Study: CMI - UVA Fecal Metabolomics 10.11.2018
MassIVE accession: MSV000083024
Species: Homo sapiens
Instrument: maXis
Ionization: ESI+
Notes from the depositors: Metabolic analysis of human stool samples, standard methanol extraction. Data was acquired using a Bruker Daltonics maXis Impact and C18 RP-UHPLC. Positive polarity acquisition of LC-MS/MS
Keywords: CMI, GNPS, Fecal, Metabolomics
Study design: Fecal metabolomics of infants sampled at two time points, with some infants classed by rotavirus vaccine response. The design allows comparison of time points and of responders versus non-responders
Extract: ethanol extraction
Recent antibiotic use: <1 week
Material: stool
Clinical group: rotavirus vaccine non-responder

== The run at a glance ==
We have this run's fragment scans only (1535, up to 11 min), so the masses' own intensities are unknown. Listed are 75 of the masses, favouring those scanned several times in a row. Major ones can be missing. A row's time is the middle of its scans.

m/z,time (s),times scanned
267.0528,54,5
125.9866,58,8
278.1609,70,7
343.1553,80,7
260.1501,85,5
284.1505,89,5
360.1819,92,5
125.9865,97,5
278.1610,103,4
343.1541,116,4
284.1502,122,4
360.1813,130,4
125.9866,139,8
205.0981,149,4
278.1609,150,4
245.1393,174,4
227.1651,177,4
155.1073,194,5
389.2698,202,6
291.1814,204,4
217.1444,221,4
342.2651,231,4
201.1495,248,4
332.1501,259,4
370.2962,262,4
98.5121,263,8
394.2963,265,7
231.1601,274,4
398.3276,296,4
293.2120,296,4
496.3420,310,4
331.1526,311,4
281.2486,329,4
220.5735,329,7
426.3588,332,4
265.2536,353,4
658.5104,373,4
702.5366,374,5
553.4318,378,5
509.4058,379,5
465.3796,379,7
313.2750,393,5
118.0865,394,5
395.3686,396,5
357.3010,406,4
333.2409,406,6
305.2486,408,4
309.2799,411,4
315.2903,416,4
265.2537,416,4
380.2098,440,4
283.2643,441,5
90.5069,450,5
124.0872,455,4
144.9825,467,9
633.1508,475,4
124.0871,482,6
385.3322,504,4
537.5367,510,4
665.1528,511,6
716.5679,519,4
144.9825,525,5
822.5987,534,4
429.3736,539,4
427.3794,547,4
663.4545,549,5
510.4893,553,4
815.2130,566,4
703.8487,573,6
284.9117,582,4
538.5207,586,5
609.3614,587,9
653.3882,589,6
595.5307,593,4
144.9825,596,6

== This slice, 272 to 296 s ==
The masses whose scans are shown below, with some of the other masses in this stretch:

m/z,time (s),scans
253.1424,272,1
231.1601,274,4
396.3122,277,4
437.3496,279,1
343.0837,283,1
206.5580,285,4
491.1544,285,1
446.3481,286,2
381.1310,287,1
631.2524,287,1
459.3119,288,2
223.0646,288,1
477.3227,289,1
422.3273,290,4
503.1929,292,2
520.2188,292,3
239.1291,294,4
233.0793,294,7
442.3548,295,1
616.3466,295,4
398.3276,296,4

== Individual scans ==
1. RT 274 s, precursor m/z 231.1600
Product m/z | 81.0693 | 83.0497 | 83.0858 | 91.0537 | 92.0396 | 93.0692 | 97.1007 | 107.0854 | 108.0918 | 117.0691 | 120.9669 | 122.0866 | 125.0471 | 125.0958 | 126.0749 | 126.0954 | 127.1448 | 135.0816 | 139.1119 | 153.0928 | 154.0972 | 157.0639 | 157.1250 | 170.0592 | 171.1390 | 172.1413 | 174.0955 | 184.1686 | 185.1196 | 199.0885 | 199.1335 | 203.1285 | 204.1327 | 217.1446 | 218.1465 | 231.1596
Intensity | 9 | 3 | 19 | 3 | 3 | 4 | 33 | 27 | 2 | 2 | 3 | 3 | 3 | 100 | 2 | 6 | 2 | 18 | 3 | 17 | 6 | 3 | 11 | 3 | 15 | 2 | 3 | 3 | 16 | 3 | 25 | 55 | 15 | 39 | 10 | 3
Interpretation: C12H23O4+; most likely C12H22O4 as [M+H]+. No structure assigned.

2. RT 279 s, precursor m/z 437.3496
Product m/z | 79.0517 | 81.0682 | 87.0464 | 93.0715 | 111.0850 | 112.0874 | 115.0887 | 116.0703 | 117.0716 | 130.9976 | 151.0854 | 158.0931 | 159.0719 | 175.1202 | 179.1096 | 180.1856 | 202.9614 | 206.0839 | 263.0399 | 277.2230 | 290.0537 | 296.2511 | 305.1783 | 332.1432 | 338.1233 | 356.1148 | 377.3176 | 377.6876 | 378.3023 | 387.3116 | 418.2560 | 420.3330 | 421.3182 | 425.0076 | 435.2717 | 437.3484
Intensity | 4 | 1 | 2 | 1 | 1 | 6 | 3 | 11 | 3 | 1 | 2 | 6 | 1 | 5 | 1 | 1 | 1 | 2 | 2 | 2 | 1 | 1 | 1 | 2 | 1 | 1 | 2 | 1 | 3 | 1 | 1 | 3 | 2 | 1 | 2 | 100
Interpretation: Assigned product ions: 158.0931 C6H12N3O2+, 116.0703 C5H10NO2+. C24H45N4O3+; most likely C24H44N4O3 as [M+H]+. No structure assigned.

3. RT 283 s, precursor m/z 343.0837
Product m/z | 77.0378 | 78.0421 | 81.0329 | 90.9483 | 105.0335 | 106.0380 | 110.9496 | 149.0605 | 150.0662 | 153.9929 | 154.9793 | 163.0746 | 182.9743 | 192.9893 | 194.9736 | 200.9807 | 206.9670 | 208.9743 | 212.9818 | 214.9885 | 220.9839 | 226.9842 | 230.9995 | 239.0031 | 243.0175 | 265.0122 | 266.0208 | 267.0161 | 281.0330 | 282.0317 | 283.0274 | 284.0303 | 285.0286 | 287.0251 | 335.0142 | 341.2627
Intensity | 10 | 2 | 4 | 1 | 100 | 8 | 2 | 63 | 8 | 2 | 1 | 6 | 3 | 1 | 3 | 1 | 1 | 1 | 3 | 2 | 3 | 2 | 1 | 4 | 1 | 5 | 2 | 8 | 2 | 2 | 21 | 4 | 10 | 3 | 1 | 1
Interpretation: Ranked ion formulas (unconfirmed): C19H11N4O3+, score 0.12. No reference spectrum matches.

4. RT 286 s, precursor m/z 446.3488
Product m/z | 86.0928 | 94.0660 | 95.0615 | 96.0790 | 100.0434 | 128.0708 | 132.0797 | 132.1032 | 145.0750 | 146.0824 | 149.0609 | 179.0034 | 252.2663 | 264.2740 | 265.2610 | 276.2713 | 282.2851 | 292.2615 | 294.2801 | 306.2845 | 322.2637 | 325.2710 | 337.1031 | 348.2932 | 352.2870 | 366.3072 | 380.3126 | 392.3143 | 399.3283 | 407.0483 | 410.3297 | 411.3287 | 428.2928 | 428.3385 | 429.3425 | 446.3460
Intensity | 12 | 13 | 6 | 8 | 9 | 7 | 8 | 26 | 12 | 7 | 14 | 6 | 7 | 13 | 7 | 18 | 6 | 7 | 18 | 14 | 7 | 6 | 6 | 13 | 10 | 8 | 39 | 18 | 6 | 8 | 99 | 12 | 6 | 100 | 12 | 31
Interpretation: Losses from the precursor: H2O to 428.3385. Tentative composition C24H48NO6+.

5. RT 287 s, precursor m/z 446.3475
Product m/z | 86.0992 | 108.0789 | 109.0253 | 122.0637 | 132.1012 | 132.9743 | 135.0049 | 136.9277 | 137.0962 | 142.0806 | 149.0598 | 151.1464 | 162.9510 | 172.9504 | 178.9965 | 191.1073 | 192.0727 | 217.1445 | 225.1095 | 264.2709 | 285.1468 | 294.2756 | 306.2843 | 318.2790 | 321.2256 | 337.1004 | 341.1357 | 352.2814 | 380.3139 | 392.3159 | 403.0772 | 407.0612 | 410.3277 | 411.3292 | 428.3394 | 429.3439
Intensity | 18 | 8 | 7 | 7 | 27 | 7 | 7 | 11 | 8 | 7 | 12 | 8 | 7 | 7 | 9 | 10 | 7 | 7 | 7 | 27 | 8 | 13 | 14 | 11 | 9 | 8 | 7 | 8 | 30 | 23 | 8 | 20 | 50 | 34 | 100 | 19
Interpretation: Losses from the precursor: 3 H2O to 392.3159. Tentative composition C24H48NO6+. This scan alone may not settle the call.

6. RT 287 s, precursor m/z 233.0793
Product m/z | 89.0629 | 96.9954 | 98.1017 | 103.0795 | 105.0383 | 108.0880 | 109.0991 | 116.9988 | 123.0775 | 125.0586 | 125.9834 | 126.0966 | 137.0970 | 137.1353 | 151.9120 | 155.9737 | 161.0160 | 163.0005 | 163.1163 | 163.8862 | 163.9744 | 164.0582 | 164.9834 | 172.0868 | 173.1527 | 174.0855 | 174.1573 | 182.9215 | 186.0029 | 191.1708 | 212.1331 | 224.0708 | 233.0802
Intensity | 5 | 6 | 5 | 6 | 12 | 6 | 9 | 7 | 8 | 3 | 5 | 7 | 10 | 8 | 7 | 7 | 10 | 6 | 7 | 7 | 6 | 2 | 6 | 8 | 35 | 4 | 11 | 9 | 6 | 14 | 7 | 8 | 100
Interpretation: Tentative composition C11H14NaO4+. This scan alone may not settle the call.

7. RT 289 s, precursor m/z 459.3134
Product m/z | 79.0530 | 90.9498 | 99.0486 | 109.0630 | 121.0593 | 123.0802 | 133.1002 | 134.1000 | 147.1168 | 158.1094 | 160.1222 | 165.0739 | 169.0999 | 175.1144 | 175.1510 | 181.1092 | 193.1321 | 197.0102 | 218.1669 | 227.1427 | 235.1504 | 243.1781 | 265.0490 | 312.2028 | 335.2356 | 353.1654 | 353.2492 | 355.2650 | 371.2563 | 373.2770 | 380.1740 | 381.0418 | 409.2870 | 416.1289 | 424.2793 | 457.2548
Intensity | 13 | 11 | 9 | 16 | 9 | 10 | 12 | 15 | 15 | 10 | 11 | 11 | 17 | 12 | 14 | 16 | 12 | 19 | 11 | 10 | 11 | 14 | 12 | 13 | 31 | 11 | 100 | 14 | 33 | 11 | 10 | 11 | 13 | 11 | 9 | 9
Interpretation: Small ions: 147.1168 C11H15+. Formula: undetermined. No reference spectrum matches.

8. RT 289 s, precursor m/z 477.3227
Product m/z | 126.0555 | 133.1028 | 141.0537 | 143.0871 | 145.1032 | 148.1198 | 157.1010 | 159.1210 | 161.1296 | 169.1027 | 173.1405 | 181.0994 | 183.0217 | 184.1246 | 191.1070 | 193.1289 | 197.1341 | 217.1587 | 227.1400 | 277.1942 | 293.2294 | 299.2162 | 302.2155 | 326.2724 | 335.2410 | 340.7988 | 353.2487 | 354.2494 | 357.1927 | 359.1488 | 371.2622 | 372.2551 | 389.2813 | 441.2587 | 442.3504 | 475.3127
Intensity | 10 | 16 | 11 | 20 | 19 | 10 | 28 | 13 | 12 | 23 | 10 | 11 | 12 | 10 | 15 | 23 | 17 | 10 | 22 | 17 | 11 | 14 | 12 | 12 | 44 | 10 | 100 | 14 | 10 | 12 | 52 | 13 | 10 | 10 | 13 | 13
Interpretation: Small ions: 157.1010 C12H13+, 126.0555 C6H8NO2+. Formula: undetermined. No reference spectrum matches.

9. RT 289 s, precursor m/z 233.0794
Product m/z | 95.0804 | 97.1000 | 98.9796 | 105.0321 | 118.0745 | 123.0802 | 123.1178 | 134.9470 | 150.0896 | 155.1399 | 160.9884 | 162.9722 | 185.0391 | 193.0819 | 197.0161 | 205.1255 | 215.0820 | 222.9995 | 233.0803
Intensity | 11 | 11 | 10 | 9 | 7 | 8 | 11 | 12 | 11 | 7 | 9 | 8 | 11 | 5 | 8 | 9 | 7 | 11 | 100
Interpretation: Tentative composition C11H14NaO4+. This scan alone may not settle the call.

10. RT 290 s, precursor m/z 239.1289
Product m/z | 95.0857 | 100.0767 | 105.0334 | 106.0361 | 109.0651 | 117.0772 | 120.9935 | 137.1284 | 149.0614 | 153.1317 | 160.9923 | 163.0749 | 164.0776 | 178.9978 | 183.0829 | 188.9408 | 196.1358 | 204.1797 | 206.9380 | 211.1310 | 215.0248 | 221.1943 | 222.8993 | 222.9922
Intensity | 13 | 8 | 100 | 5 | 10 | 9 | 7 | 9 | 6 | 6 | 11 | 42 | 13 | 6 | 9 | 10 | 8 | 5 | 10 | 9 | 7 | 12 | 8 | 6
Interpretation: Fragments: 163.0749 C10H11O2+, 105.0334 C7H5O+, 95.0857 C7H11+. Tentative composition C13H19O4+.

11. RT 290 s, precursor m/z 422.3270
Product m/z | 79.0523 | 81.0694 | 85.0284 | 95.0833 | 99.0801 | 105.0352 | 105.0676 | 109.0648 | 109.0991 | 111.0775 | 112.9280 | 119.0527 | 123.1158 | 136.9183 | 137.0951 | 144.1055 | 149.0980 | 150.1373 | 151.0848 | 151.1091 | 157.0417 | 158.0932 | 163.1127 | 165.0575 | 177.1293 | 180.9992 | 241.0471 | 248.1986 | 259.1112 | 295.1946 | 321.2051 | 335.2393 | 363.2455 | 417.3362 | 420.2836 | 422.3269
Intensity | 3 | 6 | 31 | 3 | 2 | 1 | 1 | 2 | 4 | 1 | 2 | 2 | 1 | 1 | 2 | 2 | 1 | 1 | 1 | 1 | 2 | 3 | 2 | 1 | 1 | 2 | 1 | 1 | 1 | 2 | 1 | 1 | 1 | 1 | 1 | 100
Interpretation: Assigned product ions: 85.0284 C4H5O2+, 81.0694 C6H9+. Tentative composition C25H44NO4+.

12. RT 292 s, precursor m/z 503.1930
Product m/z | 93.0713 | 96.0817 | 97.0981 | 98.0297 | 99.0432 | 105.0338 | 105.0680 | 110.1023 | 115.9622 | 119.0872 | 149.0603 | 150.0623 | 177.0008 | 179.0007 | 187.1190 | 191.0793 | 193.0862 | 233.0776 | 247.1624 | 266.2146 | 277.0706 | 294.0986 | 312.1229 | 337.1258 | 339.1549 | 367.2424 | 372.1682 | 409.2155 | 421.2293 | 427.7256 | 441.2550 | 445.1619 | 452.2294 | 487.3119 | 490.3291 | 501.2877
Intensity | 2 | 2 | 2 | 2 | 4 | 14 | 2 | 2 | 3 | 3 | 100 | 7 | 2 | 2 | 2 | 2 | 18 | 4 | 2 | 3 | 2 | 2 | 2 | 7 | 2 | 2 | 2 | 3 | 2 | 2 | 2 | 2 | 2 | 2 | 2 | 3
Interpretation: C26H31O10+; most likely C26H30O10 as [M+H]+. No structure assigned. This scan alone may not settle the call.
Candidates for C26H30O10 [M+H]+, with the chance of each:
- O=C(CCC(=O)OCCOCCOC(=O)c1ccccc1)OCCOCCOC(=O)c1ccccc1 (in silico) 0.12
- something else 0.88

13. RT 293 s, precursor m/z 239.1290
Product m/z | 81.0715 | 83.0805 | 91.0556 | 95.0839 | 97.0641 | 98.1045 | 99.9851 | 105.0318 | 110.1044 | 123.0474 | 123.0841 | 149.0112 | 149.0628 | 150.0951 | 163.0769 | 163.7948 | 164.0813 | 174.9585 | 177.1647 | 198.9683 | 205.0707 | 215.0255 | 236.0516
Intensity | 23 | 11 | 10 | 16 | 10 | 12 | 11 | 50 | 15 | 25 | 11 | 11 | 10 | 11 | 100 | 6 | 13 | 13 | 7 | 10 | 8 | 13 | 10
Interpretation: The ion is C13H19O4+. This scan alone may not settle the call. Much of the strong signal is not assigned to this ion.

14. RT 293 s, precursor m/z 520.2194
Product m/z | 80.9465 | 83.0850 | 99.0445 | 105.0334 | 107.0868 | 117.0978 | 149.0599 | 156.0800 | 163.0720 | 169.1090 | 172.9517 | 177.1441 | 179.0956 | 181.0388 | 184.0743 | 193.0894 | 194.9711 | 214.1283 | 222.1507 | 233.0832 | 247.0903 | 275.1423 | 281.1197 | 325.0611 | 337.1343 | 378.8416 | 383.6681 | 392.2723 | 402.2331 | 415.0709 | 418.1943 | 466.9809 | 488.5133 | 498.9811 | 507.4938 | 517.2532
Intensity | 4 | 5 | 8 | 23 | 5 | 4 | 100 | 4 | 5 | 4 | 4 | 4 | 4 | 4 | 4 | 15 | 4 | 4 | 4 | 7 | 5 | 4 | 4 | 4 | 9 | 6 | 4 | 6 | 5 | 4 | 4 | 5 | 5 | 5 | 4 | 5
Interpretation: Appears at about the same time as scan 12, and together they fit one molecule, C26H30O10, as [M+H]+ there and [M+NH4]+ here. That would make the ion C26H34NO10+.
Candidates for C26H30O10 [M+NH4]+, with the chance of each:
- O=C(CCC(=O)OCCOCCOC(=O)c1ccccc1)OCCOCCOC(=O)c1ccccc1 (in silico) 0.21
- something else 0.79

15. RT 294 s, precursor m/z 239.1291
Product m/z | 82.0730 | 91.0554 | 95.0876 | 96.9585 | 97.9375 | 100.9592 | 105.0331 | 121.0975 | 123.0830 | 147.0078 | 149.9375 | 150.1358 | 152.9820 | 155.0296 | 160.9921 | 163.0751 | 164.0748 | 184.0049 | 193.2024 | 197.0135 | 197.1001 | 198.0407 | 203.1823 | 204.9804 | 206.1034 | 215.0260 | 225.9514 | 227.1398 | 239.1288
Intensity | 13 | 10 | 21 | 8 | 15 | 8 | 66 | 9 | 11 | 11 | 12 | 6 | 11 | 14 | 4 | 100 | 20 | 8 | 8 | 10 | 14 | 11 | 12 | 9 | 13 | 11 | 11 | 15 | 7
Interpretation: The ion is C13H19O4+. This scan alone may not settle the call. Much of the strong signal is not assigned to this ion.

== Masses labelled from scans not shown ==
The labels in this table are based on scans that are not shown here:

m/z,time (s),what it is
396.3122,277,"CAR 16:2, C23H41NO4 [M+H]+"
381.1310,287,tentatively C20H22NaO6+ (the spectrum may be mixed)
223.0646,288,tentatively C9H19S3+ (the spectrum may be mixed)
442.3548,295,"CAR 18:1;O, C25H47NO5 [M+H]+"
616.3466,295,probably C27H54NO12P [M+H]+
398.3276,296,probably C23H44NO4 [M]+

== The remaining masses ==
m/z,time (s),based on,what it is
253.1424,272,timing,probably [M+Na]+ of the molecule that gives 231.1601 (C12H22O4)
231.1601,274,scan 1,probably C12H22O4 [M+H]+
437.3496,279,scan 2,probably C24H44N4O3 [M+H]+
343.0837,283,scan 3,unknown
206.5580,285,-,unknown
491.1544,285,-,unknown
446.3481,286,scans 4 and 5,tentatively C24H48NO6+
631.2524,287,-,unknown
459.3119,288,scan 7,unknown
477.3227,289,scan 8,unknown
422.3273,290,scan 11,tentatively C25H44NO4+
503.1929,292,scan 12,probably C26H30O10 [M+H]+
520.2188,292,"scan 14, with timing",probably [M+NH4]+ of the molecule that gives 503.1929 (C26H30O10)
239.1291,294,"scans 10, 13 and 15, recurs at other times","tentatively C13H19O4+ (perhaps background, or a peak's tail)"
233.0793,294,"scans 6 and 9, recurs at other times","tentatively C11H14NaO4+ (perhaps background, or a peak's tail)"

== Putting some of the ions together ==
- At 274 s, 2 masses probably come from one molecule, C12H22O4: 231.1601 [M+H]+ and 253.1424 [M+Na]+.
- At 292 s, 2 masses probably come from one molecule, C26H30O10: 503.1929 [M+H]+ and 520.2188 [M+NH4]+.